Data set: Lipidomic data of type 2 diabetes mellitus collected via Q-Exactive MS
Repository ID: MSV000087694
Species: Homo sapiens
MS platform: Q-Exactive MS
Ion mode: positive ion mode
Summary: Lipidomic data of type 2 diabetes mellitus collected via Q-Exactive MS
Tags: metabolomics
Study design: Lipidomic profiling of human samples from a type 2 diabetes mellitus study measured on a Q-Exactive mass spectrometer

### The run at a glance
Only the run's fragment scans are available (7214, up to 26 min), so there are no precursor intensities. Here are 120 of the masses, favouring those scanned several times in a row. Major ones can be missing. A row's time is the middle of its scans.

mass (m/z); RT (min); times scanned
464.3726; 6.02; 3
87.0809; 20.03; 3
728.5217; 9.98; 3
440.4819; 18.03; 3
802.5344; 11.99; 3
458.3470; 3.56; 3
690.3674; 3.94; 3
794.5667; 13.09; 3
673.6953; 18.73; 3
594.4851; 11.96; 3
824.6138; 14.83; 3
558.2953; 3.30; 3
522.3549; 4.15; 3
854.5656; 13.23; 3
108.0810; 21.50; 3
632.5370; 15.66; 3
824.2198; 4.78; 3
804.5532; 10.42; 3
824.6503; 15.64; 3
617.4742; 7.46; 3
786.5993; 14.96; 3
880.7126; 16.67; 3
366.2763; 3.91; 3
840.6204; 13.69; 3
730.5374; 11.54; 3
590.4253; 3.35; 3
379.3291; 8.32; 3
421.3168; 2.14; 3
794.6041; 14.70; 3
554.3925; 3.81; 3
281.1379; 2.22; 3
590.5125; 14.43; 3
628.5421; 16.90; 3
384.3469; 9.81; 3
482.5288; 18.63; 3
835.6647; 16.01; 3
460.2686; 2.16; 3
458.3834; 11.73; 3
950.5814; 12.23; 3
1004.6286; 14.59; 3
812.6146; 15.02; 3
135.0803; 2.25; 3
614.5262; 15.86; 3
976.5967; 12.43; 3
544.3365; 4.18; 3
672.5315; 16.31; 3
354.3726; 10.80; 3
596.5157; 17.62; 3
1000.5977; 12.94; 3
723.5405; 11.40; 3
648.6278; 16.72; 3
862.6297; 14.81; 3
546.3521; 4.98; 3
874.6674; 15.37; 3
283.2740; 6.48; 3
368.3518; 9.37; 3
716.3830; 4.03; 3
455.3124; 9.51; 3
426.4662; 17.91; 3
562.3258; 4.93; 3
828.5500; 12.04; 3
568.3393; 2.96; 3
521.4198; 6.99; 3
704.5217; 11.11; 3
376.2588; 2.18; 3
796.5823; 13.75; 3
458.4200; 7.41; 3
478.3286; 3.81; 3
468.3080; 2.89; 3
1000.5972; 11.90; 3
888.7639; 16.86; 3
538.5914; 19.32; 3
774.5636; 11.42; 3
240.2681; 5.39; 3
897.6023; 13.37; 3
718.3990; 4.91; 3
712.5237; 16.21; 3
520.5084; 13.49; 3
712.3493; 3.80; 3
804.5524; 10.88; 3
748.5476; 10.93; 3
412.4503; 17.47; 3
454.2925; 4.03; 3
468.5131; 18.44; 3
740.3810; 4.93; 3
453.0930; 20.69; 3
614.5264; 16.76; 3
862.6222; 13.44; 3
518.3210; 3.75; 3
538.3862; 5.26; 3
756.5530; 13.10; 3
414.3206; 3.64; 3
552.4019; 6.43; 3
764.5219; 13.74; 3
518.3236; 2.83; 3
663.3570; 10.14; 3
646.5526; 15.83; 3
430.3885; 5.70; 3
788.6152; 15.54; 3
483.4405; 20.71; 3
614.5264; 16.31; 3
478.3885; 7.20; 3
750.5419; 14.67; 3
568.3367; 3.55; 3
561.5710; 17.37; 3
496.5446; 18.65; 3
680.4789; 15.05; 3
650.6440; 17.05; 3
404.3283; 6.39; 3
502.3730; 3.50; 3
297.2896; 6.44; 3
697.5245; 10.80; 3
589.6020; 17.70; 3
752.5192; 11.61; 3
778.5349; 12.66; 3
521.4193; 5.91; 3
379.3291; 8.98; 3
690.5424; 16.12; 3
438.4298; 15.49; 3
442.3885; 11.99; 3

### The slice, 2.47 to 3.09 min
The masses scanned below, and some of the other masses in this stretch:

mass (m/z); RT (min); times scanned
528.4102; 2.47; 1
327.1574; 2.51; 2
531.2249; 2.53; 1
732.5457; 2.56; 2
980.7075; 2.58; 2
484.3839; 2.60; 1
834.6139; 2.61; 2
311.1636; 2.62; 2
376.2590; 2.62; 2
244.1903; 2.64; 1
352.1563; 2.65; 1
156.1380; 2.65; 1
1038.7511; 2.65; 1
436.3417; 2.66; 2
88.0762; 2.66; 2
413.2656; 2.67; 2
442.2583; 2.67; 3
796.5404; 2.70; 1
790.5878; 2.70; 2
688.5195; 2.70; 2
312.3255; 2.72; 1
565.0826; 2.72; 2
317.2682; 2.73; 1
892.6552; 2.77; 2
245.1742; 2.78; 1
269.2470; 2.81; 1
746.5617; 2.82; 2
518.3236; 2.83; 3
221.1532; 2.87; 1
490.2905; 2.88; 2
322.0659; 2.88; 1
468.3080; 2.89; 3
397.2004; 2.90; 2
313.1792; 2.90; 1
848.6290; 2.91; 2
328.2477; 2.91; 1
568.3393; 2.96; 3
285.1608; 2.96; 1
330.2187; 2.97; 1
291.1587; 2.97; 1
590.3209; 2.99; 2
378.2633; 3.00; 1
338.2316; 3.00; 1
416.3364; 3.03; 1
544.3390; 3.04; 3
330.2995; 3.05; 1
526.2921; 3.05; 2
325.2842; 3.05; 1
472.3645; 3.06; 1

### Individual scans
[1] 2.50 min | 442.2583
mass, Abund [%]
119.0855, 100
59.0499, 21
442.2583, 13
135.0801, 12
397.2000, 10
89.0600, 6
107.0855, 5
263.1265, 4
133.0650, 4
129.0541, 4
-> Ion formula probably C26H36NO5+. This ion alone may not settle the call.
Peak assignments:
  m/z 59.0499 C3H7O+
  m/z 107.0855 C8H11+
  m/z 119.0855 C9H11+
  m/z 129.0541 C6H9O3+
  m/z 133.0650 C9H9O+
  m/z 135.0801 C9H11O+
  m/z 442.2583 precursor

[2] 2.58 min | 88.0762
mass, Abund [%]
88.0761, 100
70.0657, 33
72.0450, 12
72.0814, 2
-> Likely formula C4H9NO ([M+H]+, ion C4H10NO+).
Peak assignments:
  m/z 70.0657 C4H8N+
  m/z 72.0450 C3H6NO+
  m/z 88.0761 precursor

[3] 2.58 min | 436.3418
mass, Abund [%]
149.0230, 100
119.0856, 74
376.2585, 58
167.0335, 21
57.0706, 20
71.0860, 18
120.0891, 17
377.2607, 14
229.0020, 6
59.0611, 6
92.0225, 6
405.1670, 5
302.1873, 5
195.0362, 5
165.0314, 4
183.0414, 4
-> Likely formula C26H42O4 ([M+NH4]+, ion C26H46NO4+). Class: Benzene and substituted derivatives.
Peak assignments:
  m/z 57.0706 C4H9+
  m/z 71.0860 C5H11+
  m/z 119.0856 C9H11+
  m/z 149.0230 C8H5O3+
  m/z 167.0335 C8H7O4+

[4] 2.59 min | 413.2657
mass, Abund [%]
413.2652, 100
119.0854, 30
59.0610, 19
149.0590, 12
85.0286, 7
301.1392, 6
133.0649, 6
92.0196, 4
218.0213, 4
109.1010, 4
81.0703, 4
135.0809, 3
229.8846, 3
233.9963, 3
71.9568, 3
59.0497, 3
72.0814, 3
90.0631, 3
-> Ion formula probably C24H38NaO4+. This scan alone may not settle the call.
Peak assignments:
  m/z 59.0497 C3H7O+
  m/z 81.0703 C6H9+
  m/z 85.0286 C4H5O2+
  m/z 109.1010 C8H13+
  m/z 119.0854 C9H11+
  m/z 133.0649 C9H9O+
  m/z 135.0809 C9H11O+
  m/z 149.0590 C9H9O2+
  m/z 413.2652 precursor

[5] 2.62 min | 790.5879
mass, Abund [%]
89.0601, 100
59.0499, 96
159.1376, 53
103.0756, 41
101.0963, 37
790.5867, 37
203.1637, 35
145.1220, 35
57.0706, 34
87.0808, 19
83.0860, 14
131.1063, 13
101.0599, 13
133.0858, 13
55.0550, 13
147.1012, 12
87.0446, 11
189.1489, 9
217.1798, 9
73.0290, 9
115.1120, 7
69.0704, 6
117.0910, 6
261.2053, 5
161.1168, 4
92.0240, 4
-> Likely formula C39H80O14 ([M+NH4]+, ion C39H84NO14+). Class: Organooxygen compounds.
Peak assignments:
  m/z 55.0550 C4H7+
  m/z 57.0706 C4H9+
  m/z 59.0499 C3H7O+
  m/z 69.0704 C5H9+
  m/z 73.0290 C3H5O2+
  m/z 83.0860 C6H11+
  m/z 87.0446 C4H7O2+
  m/z 87.0808 C5H11O+
  m/z 89.0601 C4H9O2+
  m/z 101.0599 C5H9O2+
  m/z 101.0963 C6H13O+
  m/z 103.0756 C5H11O2+
  m/z 115.1120 C7H15O+
  m/z 117.0910 C6H13O2+
  m/z 131.1063 C7H15O2+
  m/z 133.0858 C6H13O3+
  m/z 145.1220 C8H17O2+
  m/z 147.1012 C7H15O3+
  m/z 159.1376 C9H19O2+
  m/z 161.1168 C8H17O3+
  m/z 189.1489 C10H21O3+
  m/z 203.1637 C11H23O3+
  m/z 217.1798 C12H25O3+
  m/z 790.5867 precursor

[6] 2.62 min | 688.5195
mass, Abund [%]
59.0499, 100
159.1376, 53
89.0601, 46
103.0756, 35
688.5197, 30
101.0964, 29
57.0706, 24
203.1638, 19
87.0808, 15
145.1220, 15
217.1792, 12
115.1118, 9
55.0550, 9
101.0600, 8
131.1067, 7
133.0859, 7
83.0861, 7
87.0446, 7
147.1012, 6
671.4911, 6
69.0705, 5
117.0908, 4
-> Likely formula C34H70O12 ([M+NH4]+, ion C34H74NO12+). Class: Organooxygen compounds.
Peak assignments:
  m/z 55.0550 C4H7+
  m/z 57.0706 C4H9+
  m/z 59.0499 C3H7O+
  m/z 69.0705 C5H9+
  m/z 83.0861 C6H11+
  m/z 87.0446 C4H7O2+
  m/z 87.0808 C5H11O+
  m/z 89.0601 C4H9O2+
  m/z 101.0600 C5H9O2+
  m/z 101.0964 C6H13O+
  m/z 103.0756 C5H11O2+
  m/z 115.1118 C7H15O+
  m/z 117.0908 C6H13O2+
  m/z 131.1067 C7H15O2+
  m/z 133.0859 C6H13O3+
  m/z 145.1220 C8H17O2+
  m/z 147.1012 C7H15O3+
  m/z 159.1376 C9H19O2+
  m/z 203.1638 C11H23O3+
  m/z 217.1792 C12H25O3+
  m/z 688.5197 precursor

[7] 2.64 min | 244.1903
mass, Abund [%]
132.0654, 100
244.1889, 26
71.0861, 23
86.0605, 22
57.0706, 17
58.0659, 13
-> Likely formula C13H25NO3 ([M+H]+, ion C13H26NO3+). Class: Carboxylic acids and derivatives.
Peak assignments:
  m/z 57.0706 C4H9+
  m/z 58.0659 C3H8N+
  m/z 71.0861 C5H11+
  m/z 86.0605 C4H8NO+
  m/z 132.0654 C5H10NO3+
  m/z 244.1889 precursor

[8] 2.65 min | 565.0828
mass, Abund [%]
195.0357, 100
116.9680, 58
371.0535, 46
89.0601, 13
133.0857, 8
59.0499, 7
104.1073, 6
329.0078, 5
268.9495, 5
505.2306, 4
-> Fragments with one fitting formula: 133.0857 C6H13O3+, 104.1073 C5H14NO+, 89.0601 C4H9O2+.

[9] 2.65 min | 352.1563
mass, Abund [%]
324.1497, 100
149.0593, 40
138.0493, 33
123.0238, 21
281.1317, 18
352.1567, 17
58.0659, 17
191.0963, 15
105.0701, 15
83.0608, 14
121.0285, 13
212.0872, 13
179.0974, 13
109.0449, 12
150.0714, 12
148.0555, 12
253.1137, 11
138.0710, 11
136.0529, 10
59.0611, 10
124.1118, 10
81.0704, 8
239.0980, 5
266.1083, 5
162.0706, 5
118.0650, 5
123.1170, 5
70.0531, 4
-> Fragments with one fitting formula: 124.1118 C8H14N+, 105.0701 C8H9+, 83.0608 C4H7N2+, 81.0704 C6H9+.

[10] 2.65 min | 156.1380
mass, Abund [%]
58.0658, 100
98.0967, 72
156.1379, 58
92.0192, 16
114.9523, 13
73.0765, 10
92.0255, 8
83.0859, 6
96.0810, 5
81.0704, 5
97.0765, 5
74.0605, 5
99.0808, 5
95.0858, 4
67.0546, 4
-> Tentatively Triacetonamine, CC1(C)CC(=O)CC(C)(C)N1 (C9H17NO, [M+H]+).
Peak assignments:
  m/z 58.0658 C3H8N+
  m/z 67.0546 C5H7+
  m/z 74.0605 C3H8NO+
  m/z 81.0704 C6H9+
  m/z 83.0859 C6H11+
  m/z 95.0858 C7H11+
  m/z 96.0810 C6H10N+
  m/z 98.0967 C6H12N+
  m/z 99.0808 C6H11O+
  m/z 156.1379 precursor
Chance of each structure for C9H17NO [M+H]+:
  Triacetonamine, CC1(C)CC(=O)CC(C)(C)N1: 64%
  something else: 36%

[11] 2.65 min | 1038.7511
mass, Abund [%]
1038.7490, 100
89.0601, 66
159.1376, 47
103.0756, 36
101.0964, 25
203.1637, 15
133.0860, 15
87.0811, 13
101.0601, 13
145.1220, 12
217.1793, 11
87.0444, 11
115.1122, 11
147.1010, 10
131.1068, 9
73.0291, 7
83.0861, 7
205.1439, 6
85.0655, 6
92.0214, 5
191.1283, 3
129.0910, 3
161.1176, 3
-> Ion formula probably C51H108NO19+.
Peak assignments:
  m/z 73.0291 C3H5O2+
  m/z 83.0861 C6H11+
  m/z 85.0655 C5H9O+
  m/z 87.0444 C4H7O2+
  m/z 87.0811 C5H11O+
  m/z 89.0601 C4H9O2+
  m/z 101.0601 C5H9O2+
  m/z 101.0964 C6H13O+
  m/z 103.0756 C5H11O2+
  m/z 115.1122 C7H15O+
  m/z 129.0910 C7H13O2+
  m/z 131.1068 C7H15O2+
  m/z 133.0860 C6H13O3+
  m/z 145.1220 C8H17O2+
  m/z 147.1010 C7H15O3+
  m/z 159.1376 C9H19O2+
  m/z 161.1176 C8H17O3+
  m/z 191.1283 C9H19O4+
  m/z 203.1637 C11H23O3+
  m/z 205.1439 C10H21O4+
  m/z 217.1793 C12H25O3+
  m/z 1038.7490 precursor

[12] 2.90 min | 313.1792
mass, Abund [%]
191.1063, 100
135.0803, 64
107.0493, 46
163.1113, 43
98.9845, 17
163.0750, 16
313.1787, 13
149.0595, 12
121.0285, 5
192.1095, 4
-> Likely formula C20H24O3 ([M+H]+, ion C20H25O3+).
Peak assignments:
  m/z 107.0493 C7H7O+
  m/z 121.0285 C7H5O2+
  m/z 135.0803 C9H11O+
  m/z 149.0595 C9H9O2+
  m/z 163.0750 C10H11O2+
  m/z 163.1113 C11H15O+
  m/z 191.1063 C12H15O2+
  m/z 313.1787 precursor
Chance of each structure for C20H24O3 [M+H]+:
  2-[[4-[2-(4-ethoxyphenyl)propan-2-yl]phenoxy]methyl]oxirane, CCOc1ccc(C(C)(C)c2ccc(OCC3CO3)cc2)cc1: 22%
  COc1ccc(C(C)(C)c2ccc(OC(C)=O)c(C)c2)cc1C: 6%
  CCOc1ccc(C(C(=O)CC)c2ccc(OCC)cc2)cc1 (in silico): 4%
  something else: 68%

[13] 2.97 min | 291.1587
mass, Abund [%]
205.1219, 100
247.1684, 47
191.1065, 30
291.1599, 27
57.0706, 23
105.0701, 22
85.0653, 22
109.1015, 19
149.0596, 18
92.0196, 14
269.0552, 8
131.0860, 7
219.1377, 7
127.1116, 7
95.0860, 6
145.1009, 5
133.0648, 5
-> Composition C17H23O4+; not identified further.
Peak assignments:
  m/z 57.0706 C4H9+
  m/z 85.0653 C5H9O+
  m/z 95.0860 C7H11+
  m/z 105.0701 C8H9+
  m/z 109.1015 C8H13+
  m/z 127.1116 C8H15O+
  m/z 131.0860 C10H11+
  m/z 133.0648 C9H9O+
  m/z 145.1009 C11H13+
  m/z 149.0596 C9H9O2+
  m/z 191.1065 C12H15O2+
  m/z 205.1219 C13H17O2+
  m/z 219.1377 C14H19O2+
  m/z 291.1599 precursor

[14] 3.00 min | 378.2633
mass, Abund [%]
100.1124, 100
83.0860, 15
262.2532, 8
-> Composition C22H36NO4+; not identified further.
Peak assignments:
  m/z 83.0860 C6H11+
  m/z 100.1124 C6H14N+
  m/z 262.2532 C18H32N+

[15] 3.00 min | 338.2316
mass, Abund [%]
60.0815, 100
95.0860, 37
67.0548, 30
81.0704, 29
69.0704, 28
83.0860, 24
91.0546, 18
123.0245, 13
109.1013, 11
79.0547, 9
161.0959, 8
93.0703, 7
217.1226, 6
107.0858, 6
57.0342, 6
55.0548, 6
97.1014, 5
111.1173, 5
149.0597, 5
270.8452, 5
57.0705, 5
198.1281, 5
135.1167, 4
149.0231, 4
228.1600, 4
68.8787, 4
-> Composition C19H32NO4+; not identified further.
Peak assignments:
  m/z 55.0548 C4H7+
  m/z 57.0342 C3H5O+
  m/z 57.0705 C4H9+
  m/z 67.0548 C5H7+
  m/z 69.0704 C5H9+
  m/z 79.0547 C6H7+
  m/z 81.0704 C6H9+
  m/z 83.0860 C6H11+
  m/z 91.0546 C7H7+
  m/z 93.0703 C7H9+
  m/z 95.0860 C7H11+
  m/z 97.1014 C7H13+
  m/z 107.0858 C8H11+
  m/z 109.1013 C8H13+
  m/z 111.1173 C8H15+
  m/z 135.1167 C10H15+
  m/z 149.0231 C8H5O3+
  m/z 149.0597 C9H9O2+
  m/z 161.0959 C11H13O+
  m/z 228.1600 C12H22NO3+

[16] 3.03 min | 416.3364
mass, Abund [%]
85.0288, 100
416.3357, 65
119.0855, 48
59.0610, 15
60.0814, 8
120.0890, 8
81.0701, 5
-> Level 3: CAR 16:0;O | C23H45NO5 | [M+H]+.
Peak assignments:
  m/z 60.0814 C3H10N+
  m/z 81.0701 C6H9+
  m/z 85.0288 C4H5O2+
  m/z 119.0855 C9H11+
  m/z 416.3357 precursor

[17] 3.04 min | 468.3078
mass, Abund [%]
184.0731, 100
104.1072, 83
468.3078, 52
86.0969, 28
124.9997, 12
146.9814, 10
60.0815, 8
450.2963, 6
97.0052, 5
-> Composition C22H47NO7P+; not identified further. Class: Glycerophospholipids.
Peak assignments:
  m/z 60.0815 C3H10N+
  m/z 86.0969 C5H12N+
  m/z 97.0052 CH6O3P+
  m/z 104.1072 C5H14NO+
  m/z 124.9997 C2H6O4P+
  m/z 184.0731 C5H15NO4P+
  m/z 468.3078 precursor

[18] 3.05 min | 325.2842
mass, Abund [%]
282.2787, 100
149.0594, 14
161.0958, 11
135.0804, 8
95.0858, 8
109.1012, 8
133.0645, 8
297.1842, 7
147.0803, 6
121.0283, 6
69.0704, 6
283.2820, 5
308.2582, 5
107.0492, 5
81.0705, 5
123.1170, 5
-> Formula C19H36N2O2 ([M+H]+), rings plus double bonds: 3. No structure assigned.
Peak assignments:
  m/z 69.0704 C5H9+
  m/z 81.0705 C6H9+
  m/z 95.0858 C7H11+
  m/z 107.0492 C7H7O+
  m/z 109.1012 C8H13+
  m/z 121.0283 C7H5O2+
  m/z 123.1170 C9H15+
  m/z 133.0645 C9H9O+
  m/z 135.0804 C9H11O+
  m/z 147.0803 C10H11O+
  m/z 149.0594 C9H9O2+
  m/z 161.0958 C11H13O+
  m/z 282.2787 C18H36NO+
  m/z 308.2582 C19H34NO2+

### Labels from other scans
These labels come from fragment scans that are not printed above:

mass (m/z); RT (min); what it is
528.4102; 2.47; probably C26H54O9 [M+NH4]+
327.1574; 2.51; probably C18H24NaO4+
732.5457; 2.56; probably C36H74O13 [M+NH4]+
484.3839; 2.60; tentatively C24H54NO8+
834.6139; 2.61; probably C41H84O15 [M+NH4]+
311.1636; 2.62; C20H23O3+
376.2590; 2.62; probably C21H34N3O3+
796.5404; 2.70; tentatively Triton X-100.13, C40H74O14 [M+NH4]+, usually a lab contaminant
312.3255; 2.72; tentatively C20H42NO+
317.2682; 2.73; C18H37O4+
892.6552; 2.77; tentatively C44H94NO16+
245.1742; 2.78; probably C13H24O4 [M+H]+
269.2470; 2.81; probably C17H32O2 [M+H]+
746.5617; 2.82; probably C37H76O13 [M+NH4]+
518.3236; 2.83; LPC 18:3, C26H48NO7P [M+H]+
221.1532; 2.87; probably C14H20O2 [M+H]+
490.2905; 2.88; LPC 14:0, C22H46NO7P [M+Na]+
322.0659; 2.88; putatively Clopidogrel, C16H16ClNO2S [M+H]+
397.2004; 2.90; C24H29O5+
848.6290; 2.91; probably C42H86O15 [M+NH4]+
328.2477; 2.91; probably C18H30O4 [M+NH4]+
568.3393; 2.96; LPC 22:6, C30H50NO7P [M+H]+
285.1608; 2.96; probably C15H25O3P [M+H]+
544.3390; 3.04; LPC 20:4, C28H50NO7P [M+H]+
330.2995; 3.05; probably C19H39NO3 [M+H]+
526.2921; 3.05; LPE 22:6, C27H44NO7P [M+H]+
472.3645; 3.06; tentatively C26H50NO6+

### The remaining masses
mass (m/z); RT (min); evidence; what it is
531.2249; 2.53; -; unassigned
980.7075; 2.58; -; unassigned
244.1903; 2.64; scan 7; probably C13H25NO3 [M+H]+
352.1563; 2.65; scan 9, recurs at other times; unassigned (perhaps background, or a peak's tail)
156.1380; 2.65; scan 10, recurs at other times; tentatively Triacetonamine, C9H17NO [M+H]+, usually a lab contaminant (perhaps background, or a peak's tail)
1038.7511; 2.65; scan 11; tentatively C51H108NO19+
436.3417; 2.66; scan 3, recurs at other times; probably C26H42O4 [M+NH4]+ (perhaps background, or a peak's tail)
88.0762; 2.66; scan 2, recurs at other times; probably C4H9NO [M+H]+ (perhaps background, or a peak's tail)
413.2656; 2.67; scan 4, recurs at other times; tentatively C24H38NaO4+ (perhaps background, or a peak's tail)
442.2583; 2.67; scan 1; tentatively C26H36NO5+
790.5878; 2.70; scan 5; probably C39H80O14 [M+NH4]+
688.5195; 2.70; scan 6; probably C34H70O12 [M+NH4]+
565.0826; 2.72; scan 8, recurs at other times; unassigned (perhaps background, or a peak's tail)
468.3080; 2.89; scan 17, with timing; probably [M+H]+ of the molecule that gives 490.2905 (LPC 14:0)
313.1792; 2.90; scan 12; probably C20H24O3 [M+H]+
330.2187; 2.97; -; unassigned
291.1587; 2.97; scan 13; C17H23O4+
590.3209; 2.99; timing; probably [M+Na]+ of the molecule that gives 568.3393 (LPC 22:6)
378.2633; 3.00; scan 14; C22H36NO4+
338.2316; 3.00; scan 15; C19H32NO4+
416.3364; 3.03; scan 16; CAR 16:0;O, C23H45NO5 [M+H]+
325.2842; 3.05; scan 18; probably C19H36N2O2 [M+H]+

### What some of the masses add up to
- At 2.88 min, 2 masses probably come from one molecule, LPC 14:0 (C22H46NO7P): 490.2905 [M+Na]+ and 468.3080 [M+H]+.
- At 2.96 min, 2 masses probably come from one molecule, LPC 22:6 (C30H50NO7P): 568.3393 [M+H]+ and 590.3209 [M+Na]+.